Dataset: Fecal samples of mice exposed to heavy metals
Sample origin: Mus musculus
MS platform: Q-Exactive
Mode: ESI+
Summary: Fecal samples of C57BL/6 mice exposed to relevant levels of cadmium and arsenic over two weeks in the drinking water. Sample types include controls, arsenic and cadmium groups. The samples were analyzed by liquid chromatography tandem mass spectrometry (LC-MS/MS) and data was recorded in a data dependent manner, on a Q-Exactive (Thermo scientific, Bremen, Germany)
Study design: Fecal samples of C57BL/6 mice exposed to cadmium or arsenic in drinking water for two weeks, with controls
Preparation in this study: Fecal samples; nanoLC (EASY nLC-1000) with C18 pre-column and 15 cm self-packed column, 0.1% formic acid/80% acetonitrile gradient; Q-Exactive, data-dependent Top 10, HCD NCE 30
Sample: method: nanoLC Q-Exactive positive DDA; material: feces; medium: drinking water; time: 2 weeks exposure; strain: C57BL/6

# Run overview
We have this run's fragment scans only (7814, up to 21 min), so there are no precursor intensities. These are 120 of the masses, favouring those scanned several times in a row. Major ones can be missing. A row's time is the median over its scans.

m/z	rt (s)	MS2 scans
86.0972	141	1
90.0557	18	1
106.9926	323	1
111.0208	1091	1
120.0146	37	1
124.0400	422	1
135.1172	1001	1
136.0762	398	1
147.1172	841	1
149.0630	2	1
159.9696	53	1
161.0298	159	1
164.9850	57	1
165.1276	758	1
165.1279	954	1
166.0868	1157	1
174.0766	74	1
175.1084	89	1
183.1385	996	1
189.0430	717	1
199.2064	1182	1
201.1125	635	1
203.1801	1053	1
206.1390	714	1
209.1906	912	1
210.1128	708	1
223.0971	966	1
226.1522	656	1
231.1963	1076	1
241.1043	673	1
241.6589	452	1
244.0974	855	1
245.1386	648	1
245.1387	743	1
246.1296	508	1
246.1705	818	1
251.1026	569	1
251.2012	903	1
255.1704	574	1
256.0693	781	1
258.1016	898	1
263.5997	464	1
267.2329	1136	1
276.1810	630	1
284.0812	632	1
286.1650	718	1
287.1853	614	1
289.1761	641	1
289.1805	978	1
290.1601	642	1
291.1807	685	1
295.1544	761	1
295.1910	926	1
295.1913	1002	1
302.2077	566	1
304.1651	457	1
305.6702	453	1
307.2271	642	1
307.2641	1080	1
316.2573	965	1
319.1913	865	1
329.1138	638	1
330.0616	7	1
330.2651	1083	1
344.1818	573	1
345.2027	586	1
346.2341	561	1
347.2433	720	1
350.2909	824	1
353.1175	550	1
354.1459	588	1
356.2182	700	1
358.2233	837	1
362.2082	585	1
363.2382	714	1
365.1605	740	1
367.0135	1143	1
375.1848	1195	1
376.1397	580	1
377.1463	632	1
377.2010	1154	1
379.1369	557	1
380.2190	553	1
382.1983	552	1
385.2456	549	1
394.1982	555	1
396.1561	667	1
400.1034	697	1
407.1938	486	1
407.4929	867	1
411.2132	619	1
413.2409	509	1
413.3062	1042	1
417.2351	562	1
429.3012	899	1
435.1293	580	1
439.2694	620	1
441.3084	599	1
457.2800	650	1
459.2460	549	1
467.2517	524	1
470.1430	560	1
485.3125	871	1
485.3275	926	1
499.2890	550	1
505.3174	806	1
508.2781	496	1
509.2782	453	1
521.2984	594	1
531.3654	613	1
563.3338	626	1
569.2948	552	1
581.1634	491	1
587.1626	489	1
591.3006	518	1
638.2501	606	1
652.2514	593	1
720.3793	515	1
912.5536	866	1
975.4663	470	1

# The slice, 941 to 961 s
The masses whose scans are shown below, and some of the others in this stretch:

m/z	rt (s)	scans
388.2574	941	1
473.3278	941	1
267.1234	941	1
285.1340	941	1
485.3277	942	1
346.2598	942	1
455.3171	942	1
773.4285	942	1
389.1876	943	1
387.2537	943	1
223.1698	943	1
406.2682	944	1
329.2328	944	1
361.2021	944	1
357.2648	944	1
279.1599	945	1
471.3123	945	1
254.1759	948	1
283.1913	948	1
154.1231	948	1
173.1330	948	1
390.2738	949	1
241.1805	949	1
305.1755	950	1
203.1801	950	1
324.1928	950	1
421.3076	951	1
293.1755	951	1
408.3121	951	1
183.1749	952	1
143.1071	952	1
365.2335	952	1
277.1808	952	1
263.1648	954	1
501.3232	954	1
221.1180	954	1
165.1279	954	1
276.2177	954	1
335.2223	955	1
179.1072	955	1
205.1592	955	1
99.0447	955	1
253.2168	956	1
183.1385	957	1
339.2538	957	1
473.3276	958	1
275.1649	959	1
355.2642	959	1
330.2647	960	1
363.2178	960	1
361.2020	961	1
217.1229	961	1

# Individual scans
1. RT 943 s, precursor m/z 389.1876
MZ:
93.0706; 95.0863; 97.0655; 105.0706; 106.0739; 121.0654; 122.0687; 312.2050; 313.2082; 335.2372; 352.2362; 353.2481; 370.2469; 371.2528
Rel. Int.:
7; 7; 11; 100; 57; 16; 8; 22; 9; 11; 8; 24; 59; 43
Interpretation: Best ion formula, uncertain: C22H27O6+. What was isolated is the M+2 isotope of that ion.

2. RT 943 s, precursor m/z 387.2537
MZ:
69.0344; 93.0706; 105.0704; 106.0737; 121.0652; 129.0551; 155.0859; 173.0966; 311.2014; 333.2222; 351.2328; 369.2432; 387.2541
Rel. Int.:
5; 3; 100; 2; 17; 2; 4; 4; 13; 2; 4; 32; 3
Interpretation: Composition C24H35O4+; not identified further. Possibly formed in the source.
Peak formulas, by exact mass:
- 387.2541 C24H35O4+ precursor
- 369.2432 C24H33O3+
- 351.2328 C24H31O2+
- 311.2014 C21H27O2+
- 155.0859 C12H11+
- 121.0652 C8H9O+
- 105.0704 C8H9+
- 69.0344 C4H5O+

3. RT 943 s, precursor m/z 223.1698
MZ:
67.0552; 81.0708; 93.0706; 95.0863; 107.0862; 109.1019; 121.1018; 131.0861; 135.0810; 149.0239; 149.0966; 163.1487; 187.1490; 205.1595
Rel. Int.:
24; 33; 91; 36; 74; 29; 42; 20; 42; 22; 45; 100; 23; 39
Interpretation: Composition C14H23O2+; not identified further.
Peak formulas, by exact mass:
- 205.1595 C14H21O+
- 187.1490 C14H19+
- 163.1487 C12H19+
- 149.0966 C10H13O+
- 135.0810 C9H11O+
- 121.1018 C9H13+
- 109.1019 C8H13+
- 107.0862 C8H11+
- 95.0863 C7H11+
- 93.0706 C7H9+
- 81.0708 C6H9+
- 67.0552 C5H7+

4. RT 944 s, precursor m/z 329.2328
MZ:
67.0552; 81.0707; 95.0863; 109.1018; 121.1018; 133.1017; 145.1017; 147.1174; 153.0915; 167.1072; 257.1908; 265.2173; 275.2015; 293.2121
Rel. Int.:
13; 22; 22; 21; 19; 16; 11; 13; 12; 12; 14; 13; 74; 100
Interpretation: Composition C18H33O5+; not identified further. Likely class: Fatty Acyls.
Peak formulas, by exact mass:
- 293.2121 C18H29O3+
- 275.2015 C18H27O2+
- 265.2173 C17H29O2+
- 257.1908 C18H25O+
- 167.1072 C10H15O2+
- 153.0915 C9H13O2+
- 147.1174 C11H15+
- 145.1017 C11H13+
- 133.1017 C10H13+
- 121.1018 C9H13+
- 109.1018 C8H13+
- 95.0863 C7H11+
- 81.0707 C6H9+
- 67.0552 C5H7+

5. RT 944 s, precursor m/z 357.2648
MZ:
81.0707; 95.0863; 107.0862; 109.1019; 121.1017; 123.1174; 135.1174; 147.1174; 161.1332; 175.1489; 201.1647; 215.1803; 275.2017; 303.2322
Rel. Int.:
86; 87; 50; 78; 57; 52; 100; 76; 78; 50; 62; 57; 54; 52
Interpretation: Best ion formula, uncertain: C20H37O5+.
Peak formulas, by exact mass:
- 303.2322 C20H31O2+
- 275.2017 C18H27O2+
- 175.1489 C13H19+
- 161.1332 C12H17+
- 147.1174 C11H15+
- 135.1174 C10H15+
- 123.1174 C9H15+
- 121.1017 C9H13+
- 109.1019 C8H13+
- 107.0862 C8H11+
- 95.0863 C7H11+
- 81.0707 C6H9+

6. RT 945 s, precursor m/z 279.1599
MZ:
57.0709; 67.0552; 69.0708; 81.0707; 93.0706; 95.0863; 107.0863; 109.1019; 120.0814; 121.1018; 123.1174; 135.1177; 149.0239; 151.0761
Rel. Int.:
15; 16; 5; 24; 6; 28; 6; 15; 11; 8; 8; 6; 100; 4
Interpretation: Level 3: C16H22O4 | [M+H]+ | Dibutyl phthalate or isomer | CCCCOC(=O)c1ccccc1C(=O)OCCCC. Belongs to Benzenoids > Benzene and substituted derivatives.
Peak formulas, by exact mass:
- 149.0239 C8H5O3+
- 135.1177 C10H15+
- 123.1174 C9H15+
- 121.1018 C9H13+
- 109.1019 C8H13+
- 95.0863 C7H11+
- 93.0706 C7H9+
- 81.0707 C6H9+
- 69.0708 C5H9+
- 67.0552 C5H7+

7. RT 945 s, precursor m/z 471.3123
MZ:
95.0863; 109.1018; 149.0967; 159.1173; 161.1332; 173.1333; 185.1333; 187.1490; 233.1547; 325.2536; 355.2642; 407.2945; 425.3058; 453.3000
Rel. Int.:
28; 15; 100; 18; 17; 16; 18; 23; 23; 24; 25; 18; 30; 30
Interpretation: Composition C29H43O5+; not identified further.
Peak formulas, by exact mass:
- 425.3058 C28H41O3+
- 355.2642 C24H35O2+
- 325.2536 C23H33O+
- 233.1547 C15H21O2+
- 187.1490 C14H19+
- 185.1333 C14H17+
- 173.1333 C13H17+
- 161.1332 C12H17+
- 159.1173 C12H15+
- 149.0967 C10H13O+
- 109.1018 C8H13+
- 95.0863 C7H11+

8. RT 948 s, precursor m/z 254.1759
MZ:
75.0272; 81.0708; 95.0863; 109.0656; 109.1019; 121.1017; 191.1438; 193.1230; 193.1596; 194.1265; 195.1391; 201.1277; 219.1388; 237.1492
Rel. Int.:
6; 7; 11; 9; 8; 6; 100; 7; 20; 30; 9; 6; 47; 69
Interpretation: C14H24NO3+; most likely C14H20O3 as [M+NH4]+. No structure assigned.
Peak formulas, by exact mass:
- 237.1492 C14H21O3+
- 219.1388 C14H19O2+
- 201.1277 C14H17O+
- 195.1391 C12H19O2+
- 193.1596 C13H21O+
- 193.1230 C12H17O2+
- 191.1438 C13H19O+
- 121.1017 C9H13+
- 109.1019 C8H13+
- 109.0656 C7H9O+
- 95.0863 C7H11+
- 81.0708 C6H9+

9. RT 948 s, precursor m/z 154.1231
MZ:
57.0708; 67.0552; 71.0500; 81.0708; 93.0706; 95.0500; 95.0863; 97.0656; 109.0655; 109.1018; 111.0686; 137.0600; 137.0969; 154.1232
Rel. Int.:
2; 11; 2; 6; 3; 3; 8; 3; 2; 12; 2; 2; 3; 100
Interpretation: Composition C9H16NO+; not identified further.
Peak formulas, by exact mass:
- 154.1232 C9H16NO+ precursor
- 137.0969 C9H13O+
- 109.1018 C8H13+
- 109.0655 C7H9O+
- 97.0656 C6H9O+
- 95.0863 C7H11+
- 95.0500 C6H7O+
- 93.0706 C7H9+
- 81.0708 C6H9+
- 71.0500 C4H7O+
- 67.0552 C5H7+
- 57.0708 C4H9+

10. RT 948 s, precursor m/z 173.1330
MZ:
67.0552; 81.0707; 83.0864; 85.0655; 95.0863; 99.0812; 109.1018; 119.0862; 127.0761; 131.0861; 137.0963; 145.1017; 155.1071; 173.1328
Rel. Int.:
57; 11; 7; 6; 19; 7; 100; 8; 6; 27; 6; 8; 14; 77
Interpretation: Composition C13H17+; not identified further.
Peak formulas, by exact mass:
- 173.1328 C13H17+ precursor
- 145.1017 C11H13+
- 131.0861 C10H11+
- 119.0862 C9H11+
- 109.1018 C8H13+
- 95.0863 C7H11+
- 83.0864 C6H11+
- 81.0707 C6H9+
- 67.0552 C5H7+

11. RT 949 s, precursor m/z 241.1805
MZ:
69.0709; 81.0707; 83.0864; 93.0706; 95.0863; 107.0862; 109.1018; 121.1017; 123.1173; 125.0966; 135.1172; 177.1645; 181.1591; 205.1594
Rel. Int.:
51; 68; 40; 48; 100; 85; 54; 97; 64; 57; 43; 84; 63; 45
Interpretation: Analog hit: 8-hydroxy-8-(3-octyloxiran-2-yl)octanoic acid | CCCCCCCCC1OC1C(O)CCCCCCC(=O)O | [M+H-H2O]+ | delta -56.0626 | -C4H8. Ion formula C14H25O3+. The link is tentative.
Peak formulas, by exact mass:
- 205.1594 C14H21O+
- 177.1645 C13H21+
- 135.1172 C10H15+
- 125.0966 C8H13O+
- 123.1173 C9H15+
- 121.1017 C9H13+
- 109.1018 C8H13+
- 107.0862 C8H11+
- 95.0863 C7H11+
- 93.0706 C7H9+
- 83.0864 C6H11+
- 81.0707 C6H9+
- 69.0709 C5H9+

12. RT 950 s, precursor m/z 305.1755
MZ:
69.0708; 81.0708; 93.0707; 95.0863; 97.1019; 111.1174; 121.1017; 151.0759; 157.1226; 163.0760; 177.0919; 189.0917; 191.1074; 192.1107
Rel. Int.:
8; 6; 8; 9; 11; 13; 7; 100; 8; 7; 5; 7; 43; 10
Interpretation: Composition C18H25O4+; not identified further.
Peak formulas, by exact mass:
- 191.1074 C12H15O2+
- 189.0917 C12H13O2+
- 177.0919 C11H13O2+
- 163.0760 C10H11O2+
- 157.1226 C9H17O2+
- 151.0759 C9H11O2+
- 121.1017 C9H13+
- 111.1174 C8H15+
- 97.1019 C7H13+
- 95.0863 C7H11+
- 93.0707 C7H9+
- 81.0708 C6H9+
- 69.0708 C5H9+

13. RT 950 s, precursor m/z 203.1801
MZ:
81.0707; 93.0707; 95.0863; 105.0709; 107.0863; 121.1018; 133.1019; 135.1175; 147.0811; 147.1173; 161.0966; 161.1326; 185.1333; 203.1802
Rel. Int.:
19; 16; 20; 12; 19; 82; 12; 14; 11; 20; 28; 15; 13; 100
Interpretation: Composition C15H23+; not identified further.
Peak formulas, by exact mass:
- 203.1802 C15H23+ precursor
- 161.1326 C12H17+
- 147.1173 C11H15+
- 135.1175 C10H15+
- 133.1019 C10H13+
- 121.1018 C9H13+
- 107.0863 C8H11+
- 105.0709 C8H9+
- 95.0863 C7H11+
- 93.0707 C7H9+
- 81.0707 C6H9+

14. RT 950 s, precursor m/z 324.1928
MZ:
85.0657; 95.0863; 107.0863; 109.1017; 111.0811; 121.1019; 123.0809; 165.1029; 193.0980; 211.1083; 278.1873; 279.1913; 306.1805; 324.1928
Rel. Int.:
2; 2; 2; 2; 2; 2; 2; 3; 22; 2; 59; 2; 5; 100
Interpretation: C16H26N3O4+; most likely C16H25N3O4 as [M+H]+. No structure assigned.
Peak formulas, by exact mass:
- 324.1928 C16H26N3O4+ precursor
- 278.1873 C15H24N3O2+
- 193.0980 C10H13N2O2+
- 165.1029 C9H13N2O+

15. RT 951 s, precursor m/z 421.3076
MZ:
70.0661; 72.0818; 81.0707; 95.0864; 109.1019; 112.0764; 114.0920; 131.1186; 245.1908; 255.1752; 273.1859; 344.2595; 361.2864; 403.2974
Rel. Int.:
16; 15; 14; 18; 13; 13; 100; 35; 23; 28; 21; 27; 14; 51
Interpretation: Best ion formula, uncertain: C24H41N2O4+.
Peak formulas, by exact mass:
- 403.2974 C24H39N2O3+
- 361.2864 C22H37N2O2+
- 344.2595 C22H34NO2+
- 273.1859 C18H25O2+
- 245.1908 C17H25O+
- 131.1186 C6H15N2O+
- 114.0920 C6H12NO+
- 112.0764 C6H10NO+
- 109.1019 C8H13+
- 95.0864 C7H11+
- 81.0707 C6H9+
- 72.0818 C4H10N+
- 70.0661 C4H8N+

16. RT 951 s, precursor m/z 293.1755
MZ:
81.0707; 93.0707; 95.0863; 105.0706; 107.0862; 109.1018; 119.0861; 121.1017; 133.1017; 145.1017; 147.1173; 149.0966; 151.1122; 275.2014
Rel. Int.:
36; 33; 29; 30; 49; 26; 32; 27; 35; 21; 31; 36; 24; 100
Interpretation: Composition C17H25O4+; not identified further.
Peak formulas, by exact mass:
- 151.1122 C10H15O+
- 149.0966 C10H13O+
- 147.1173 C11H15+
- 145.1017 C11H13+
- 133.1017 C10H13+
- 121.1017 C9H13+
- 119.0861 C9H11+
- 109.1018 C8H13+
- 107.0862 C8H11+
- 105.0706 C8H9+
- 95.0863 C7H11+
- 93.0707 C7H9+
- 81.0707 C6H9+

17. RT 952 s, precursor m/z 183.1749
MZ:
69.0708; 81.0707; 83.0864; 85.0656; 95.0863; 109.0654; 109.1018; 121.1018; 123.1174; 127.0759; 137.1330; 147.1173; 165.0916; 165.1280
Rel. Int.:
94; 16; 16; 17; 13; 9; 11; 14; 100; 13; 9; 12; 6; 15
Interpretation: C12H23O+; most likely C12H22O as [M+H]+. No structure assigned.
Peak formulas, by exact mass:
- 137.1330 C10H17+
- 123.1174 C9H15+
- 121.1018 C9H13+
- 109.1018 C8H13+
- 95.0863 C7H11+
- 85.0656 C5H9O+
- 83.0864 C6H11+
- 81.0707 C6H9+
- 69.0708 C5H9+

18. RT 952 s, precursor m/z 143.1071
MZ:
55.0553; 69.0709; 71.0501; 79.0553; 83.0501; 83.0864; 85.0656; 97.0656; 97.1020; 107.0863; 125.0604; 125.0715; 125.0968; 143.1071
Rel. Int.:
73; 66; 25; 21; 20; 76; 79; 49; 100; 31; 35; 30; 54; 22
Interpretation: C8H15O2+; most likely C8H14O2 as [M+H]+. No structure assigned.
Peak formulas, by exact mass:
- 143.1071 C8H15O2+ precursor
- 125.0968 C8H13O+
- 107.0863 C8H11+
- 97.1020 C7H13+
- 97.0656 C6H9O+
- 85.0656 C5H9O+
- 83.0864 C6H11+
- 83.0501 C5H7O+
- 79.0553 C6H7+
- 71.0501 C4H7O+
- 69.0709 C5H9+
- 55.0553 C4H7+

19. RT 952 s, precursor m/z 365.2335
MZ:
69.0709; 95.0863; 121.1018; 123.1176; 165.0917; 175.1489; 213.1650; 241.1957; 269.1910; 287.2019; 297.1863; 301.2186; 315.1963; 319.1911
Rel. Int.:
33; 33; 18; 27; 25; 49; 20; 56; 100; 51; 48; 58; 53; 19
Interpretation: C21H33O5+; most likely C21H32O5 as [M+H]+. No structure assigned.
Peak formulas, by exact mass:
- 319.1911 C19H27O4+
- 315.1963 C20H27O3+
- 301.2186 C20H29O2+
- 297.1863 C20H25O2+
- 287.2019 C19H27O2+
- 269.1910 C19H25O+
- 241.1957 C18H25+
- 213.1650 C16H21+
- 175.1489 C13H19+
- 165.0917 C10H13O2+
- 123.1176 C9H15+
- 121.1018 C9H13+
- 95.0863 C7H11+
- 69.0709 C5H9+

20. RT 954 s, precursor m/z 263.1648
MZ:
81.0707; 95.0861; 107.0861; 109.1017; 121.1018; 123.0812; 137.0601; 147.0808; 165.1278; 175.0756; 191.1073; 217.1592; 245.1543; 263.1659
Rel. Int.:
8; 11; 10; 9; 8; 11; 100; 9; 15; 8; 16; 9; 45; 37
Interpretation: Best ion formula, uncertain: C16H23O3+.
Peak formulas, by exact mass:
- 263.1659 C16H23O3+ precursor
- 245.1543 C16H21O2+
- 217.1592 C15H21O+
- 191.1073 C12H15O2+
- 175.0756 C11H11O2+
- 165.1278 C11H17O+
- 147.0808 C10H11O+
- 137.0601 C8H9O2+
- 123.0812 C8H11O+
- 121.1018 C9H13+
- 109.1017 C8H13+
- 107.0861 C8H11+
- 95.0861 C7H11+
- 81.0707 C6H9+

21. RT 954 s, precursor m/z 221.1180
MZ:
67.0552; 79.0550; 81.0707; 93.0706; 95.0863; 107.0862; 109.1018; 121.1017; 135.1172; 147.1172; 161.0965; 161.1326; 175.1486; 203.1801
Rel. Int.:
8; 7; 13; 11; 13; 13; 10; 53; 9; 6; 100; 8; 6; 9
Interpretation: Composition C13H17O3+; not identified further.
Peak formulas, by exact mass:
- 161.0965 C11H13O+
- 147.1172 C11H15+
- 135.1172 C10H15+
- 121.1017 C9H13+
- 109.1018 C8H13+
- 107.0862 C8H11+
- 95.0863 C7H11+
- 93.0706 C7H9+
- 81.0707 C6H9+
- 79.0550 C6H7+
- 67.0552 C5H7+

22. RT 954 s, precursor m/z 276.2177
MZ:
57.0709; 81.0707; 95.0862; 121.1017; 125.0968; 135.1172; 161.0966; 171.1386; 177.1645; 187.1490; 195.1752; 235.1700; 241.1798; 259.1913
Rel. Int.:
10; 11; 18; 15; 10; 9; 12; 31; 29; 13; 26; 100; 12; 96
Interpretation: C14H30NO4+; most likely C14H26O4 as [M+NH4]+. No structure assigned.
Structure candidates for C14H26O4 [M+NH4]+, most likely first:
- Tetradecanedioic acid, O=C(O)CCCCCCCCCCCCC(=O)O (0.13)
- not listed (0.87)
Peak formulas, by exact mass:
- 259.1913 C14H27O4+
- 195.1752 C13H23O+
- 187.1490 C14H19+
- 177.1645 C13H21+
- 171.1386 C10H19O2+
- 135.1172 C10H15+
- 125.0968 C8H13O+
- 121.1017 C9H13+
- 95.0862 C7H11+
- 81.0707 C6H9+
- 57.0709 C4H9+

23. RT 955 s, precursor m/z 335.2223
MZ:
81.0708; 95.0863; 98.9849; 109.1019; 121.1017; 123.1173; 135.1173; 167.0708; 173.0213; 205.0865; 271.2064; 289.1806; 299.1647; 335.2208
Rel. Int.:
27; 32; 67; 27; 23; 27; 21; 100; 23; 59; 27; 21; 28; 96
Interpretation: Neutral losses: C2H6O to 289.1806, CH2O2 + H2O to 271.2064. By mass alone: 135.1173 C10H15+, 123.1173 C9H15+, 121.1017 C9H13+, 109.1019 C8H13+, 95.0863 C7H11+, 81.0708 C6H9+. Formula: undetermined. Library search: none.

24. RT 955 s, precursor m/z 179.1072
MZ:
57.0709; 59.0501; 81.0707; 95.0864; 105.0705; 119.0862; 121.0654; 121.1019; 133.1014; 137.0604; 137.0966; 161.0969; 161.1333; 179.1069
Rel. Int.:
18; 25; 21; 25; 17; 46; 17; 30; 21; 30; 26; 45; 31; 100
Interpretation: C11H15O2+; most likely C11H14O2 as [M+H]+. No structure assigned.
Peak formulas, by exact mass:
- 179.1069 C11H15O2+ precursor
- 161.0969 C11H13O+
- 137.0966 C9H13O+
- 137.0604 C8H9O2+
- 133.1014 C10H13+
- 121.1019 C9H13+
- 121.0654 C8H9O+
- 119.0862 C9H11+
- 105.0705 C8H9+
- 95.0864 C7H11+
- 81.0707 C6H9+
- 59.0501 C3H7O+
- 57.0709 C4H9+

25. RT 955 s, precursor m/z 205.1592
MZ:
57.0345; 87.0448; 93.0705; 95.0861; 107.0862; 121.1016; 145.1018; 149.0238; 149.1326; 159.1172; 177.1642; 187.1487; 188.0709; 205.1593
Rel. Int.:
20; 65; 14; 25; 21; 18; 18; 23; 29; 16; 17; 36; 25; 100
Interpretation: Composition C14H21O+; not identified further.
Peak formulas, by exact mass:
- 205.1593 C14H21O+ precursor
- 187.1487 C14H19+
- 177.1642 C13H21+
- 159.1172 C12H15+
- 149.1326 C11H17+
- 145.1018 C11H13+
- 121.1016 C9H13+
- 107.0862 C8H11+
- 95.0861 C7H11+
- 93.0705 C7H9+
- 57.0345 C3H5O+

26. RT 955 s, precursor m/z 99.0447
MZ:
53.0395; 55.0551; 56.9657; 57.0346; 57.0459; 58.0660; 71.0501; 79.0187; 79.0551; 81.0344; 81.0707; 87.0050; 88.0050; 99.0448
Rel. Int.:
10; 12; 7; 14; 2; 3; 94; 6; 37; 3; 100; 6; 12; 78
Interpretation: Best ion formula, uncertain: C5H7O2+.

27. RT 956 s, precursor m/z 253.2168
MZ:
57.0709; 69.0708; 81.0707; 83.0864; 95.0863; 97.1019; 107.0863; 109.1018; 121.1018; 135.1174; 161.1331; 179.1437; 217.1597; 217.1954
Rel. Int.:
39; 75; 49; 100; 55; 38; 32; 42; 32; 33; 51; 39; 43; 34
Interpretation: Composition C16H29O2+; not identified further.
Peak formulas, by exact mass:
- 217.1954 C16H25+
- 179.1437 C12H19O+
- 135.1174 C10H15+
- 121.1018 C9H13+
- 109.1018 C8H13+
- 107.0863 C8H11+
- 97.1019 C7H13+
- 95.0863 C7H11+
- 83.0864 C6H11+
- 81.0707 C6H9+
- 69.0708 C5H9+
- 57.0709 C4H9+

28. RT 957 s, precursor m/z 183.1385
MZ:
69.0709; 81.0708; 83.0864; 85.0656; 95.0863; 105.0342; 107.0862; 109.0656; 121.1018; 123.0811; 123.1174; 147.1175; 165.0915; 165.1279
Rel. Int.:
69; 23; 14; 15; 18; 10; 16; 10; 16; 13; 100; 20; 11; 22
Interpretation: C11H19O2+; most likely C11H18O2 as [M+H]+. No structure assigned.
Structure candidates for C11H18O2 [M+H]+, most likely first:
- CC1(C)CCCC2(C)OC(=O)CC12 (0.09)
- 6-(3-hexenyl)tetrahydro-2H-pyran-2-one, CCC=CCCC1CCCC(=O)O1 (0.07)
- not listed (0.84)
Peak formulas, by exact mass:
- 165.1279 C11H17O+
- 147.1175 C11H15+
- 123.1174 C9H15+
- 123.0811 C8H11O+
- 121.1018 C9H13+
- 109.0656 C7H9O+
- 107.0862 C8H11+
- 95.0863 C7H11+
- 85.0656 C5H9O+
- 83.0864 C6H11+
- 81.0708 C6H9+
- 69.0709 C5H9+

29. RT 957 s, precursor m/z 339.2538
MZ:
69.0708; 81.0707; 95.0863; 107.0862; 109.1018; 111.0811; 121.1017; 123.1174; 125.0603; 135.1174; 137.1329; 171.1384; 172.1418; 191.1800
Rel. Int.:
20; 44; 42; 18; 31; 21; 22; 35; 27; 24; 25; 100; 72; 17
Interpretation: C20H35O4+; most likely C20H34O4 as [M+H]+. No structure assigned.
Peak formulas, by exact mass:
- 191.1800 C14H23+
- 171.1384 C10H19O2+
- 137.1329 C10H17+
- 135.1174 C10H15+
- 125.0603 C7H9O2+
- 123.1174 C9H15+
- 121.1017 C9H13+
- 111.0811 C7H11O+
- 109.1018 C8H13+
- 107.0862 C8H11+
- 95.0863 C7H11+
- 81.0707 C6H9+
- 69.0708 C5H9+

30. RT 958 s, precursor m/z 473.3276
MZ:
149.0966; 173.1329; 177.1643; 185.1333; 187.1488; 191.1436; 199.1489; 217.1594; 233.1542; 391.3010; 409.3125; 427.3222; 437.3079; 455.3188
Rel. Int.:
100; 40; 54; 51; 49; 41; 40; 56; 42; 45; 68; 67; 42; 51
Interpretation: C29H45O5+; most likely C29H44O5 as [M+H]+. No structure assigned.
Peak formulas, by exact mass:
- 455.3188 C29H43O4+
- 437.3079 C29H41O3+
- 427.3222 C28H43O3+
- 409.3125 C28H41O2+
- 391.3010 C28H39O+
- 233.1542 C15H21O2+
- 217.1594 C15H21O+
- 199.1489 C15H19+
- 191.1436 C13H19O+
- 187.1488 C14H19+
- 185.1333 C14H17+
- 177.1643 C13H21+
- 173.1329 C13H17+
- 149.0966 C10H13O+

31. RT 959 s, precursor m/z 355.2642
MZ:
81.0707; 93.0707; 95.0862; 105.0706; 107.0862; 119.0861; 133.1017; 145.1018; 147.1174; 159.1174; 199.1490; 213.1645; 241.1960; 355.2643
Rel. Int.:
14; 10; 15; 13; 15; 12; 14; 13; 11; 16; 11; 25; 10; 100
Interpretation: Composition C24H35O2+; not identified further. Likely class: Steroids and steroid derivatives.
Peak formulas, by exact mass:
- 355.2643 C24H35O2+ precursor
- 241.1960 C18H25+
- 213.1645 C16H21+
- 199.1490 C15H19+
- 159.1174 C12H15+
- 147.1174 C11H15+
- 145.1018 C11H13+
- 133.1017 C10H13+
- 119.0861 C9H11+
- 107.0862 C8H11+
- 105.0706 C8H9+
- 95.0862 C7H11+
- 93.0707 C7H9+
- 81.0707 C6H9+

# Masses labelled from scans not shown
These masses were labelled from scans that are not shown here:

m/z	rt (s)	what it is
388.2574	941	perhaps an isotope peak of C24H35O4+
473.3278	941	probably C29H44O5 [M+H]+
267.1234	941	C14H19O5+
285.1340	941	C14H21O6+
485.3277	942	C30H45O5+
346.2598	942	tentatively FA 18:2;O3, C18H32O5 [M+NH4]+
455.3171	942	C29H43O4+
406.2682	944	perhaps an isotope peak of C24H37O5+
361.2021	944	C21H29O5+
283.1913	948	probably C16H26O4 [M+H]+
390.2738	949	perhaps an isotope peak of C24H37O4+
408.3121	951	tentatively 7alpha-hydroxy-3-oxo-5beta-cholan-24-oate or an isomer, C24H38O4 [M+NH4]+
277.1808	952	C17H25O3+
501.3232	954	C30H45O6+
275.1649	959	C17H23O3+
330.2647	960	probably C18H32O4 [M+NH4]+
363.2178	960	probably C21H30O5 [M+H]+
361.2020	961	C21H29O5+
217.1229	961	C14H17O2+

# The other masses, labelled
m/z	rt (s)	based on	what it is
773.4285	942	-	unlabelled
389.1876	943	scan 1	perhaps an isotope peak of C22H27O6+
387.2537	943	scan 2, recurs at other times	C24H35O4+ (perhaps background, or a peak's tail)
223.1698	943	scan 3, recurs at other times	C14H23O2+ (perhaps background, or a peak's tail)
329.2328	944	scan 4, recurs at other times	C18H33O5+ (perhaps background, or a peak's tail)
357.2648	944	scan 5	tentatively C20H37O5+
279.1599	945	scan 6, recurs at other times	tentatively Dibutyl phthalate or an isomer, C16H22O4 [M+H]+, usually a lab contaminant (perhaps background, or a peak's tail)
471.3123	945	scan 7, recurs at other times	C29H43O5+ (perhaps background, or a peak's tail)
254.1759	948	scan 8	probably C14H20O3 [M+NH4]+
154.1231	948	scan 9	C9H16NO+
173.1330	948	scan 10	C13H17+
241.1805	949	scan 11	C14H25O3+
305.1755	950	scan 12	C18H25O4+
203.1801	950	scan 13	C15H23+
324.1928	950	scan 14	probably C16H25N3O4 [M+H]+
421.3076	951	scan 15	tentatively C24H41N2O4+
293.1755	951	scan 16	C17H25O4+
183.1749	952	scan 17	probably C12H22O [M+H]+
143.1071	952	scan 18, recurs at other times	probably C8H14O2 [M+H]+ (perhaps background, or a peak's tail)
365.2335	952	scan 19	probably C21H32O5 [M+H]+
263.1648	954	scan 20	tentatively C16H23O3+
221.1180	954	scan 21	C13H17O3+
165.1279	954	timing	probably [M+H-H2O]+ of the molecule that gives 183.1385 (C11H18O2)
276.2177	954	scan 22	probably C14H26O4 [M+NH4]+
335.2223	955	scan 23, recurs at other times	unlabelled (perhaps background, or a peak's tail)
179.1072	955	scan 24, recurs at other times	probably C11H14O2 [M+H]+ (perhaps background, or a peak's tail)
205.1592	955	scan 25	C14H21O+
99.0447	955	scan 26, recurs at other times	tentatively C5H7O2+ (perhaps background, or a peak's tail)
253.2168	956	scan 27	C16H29O2+
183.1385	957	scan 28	probably C11H18O2 [M+H]+
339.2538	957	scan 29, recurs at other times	probably C20H34O4 [M+H]+ (perhaps background, or a peak's tail)
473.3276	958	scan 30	probably C29H44O5 [M+H]+
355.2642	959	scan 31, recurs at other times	C24H35O2+ (perhaps background, or a peak's tail)

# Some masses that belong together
- At 957 s, 2 masses probably come from one molecule, C11H18O2: 183.1385 [M+H]+ and 165.1279 [M+H-H2O]+.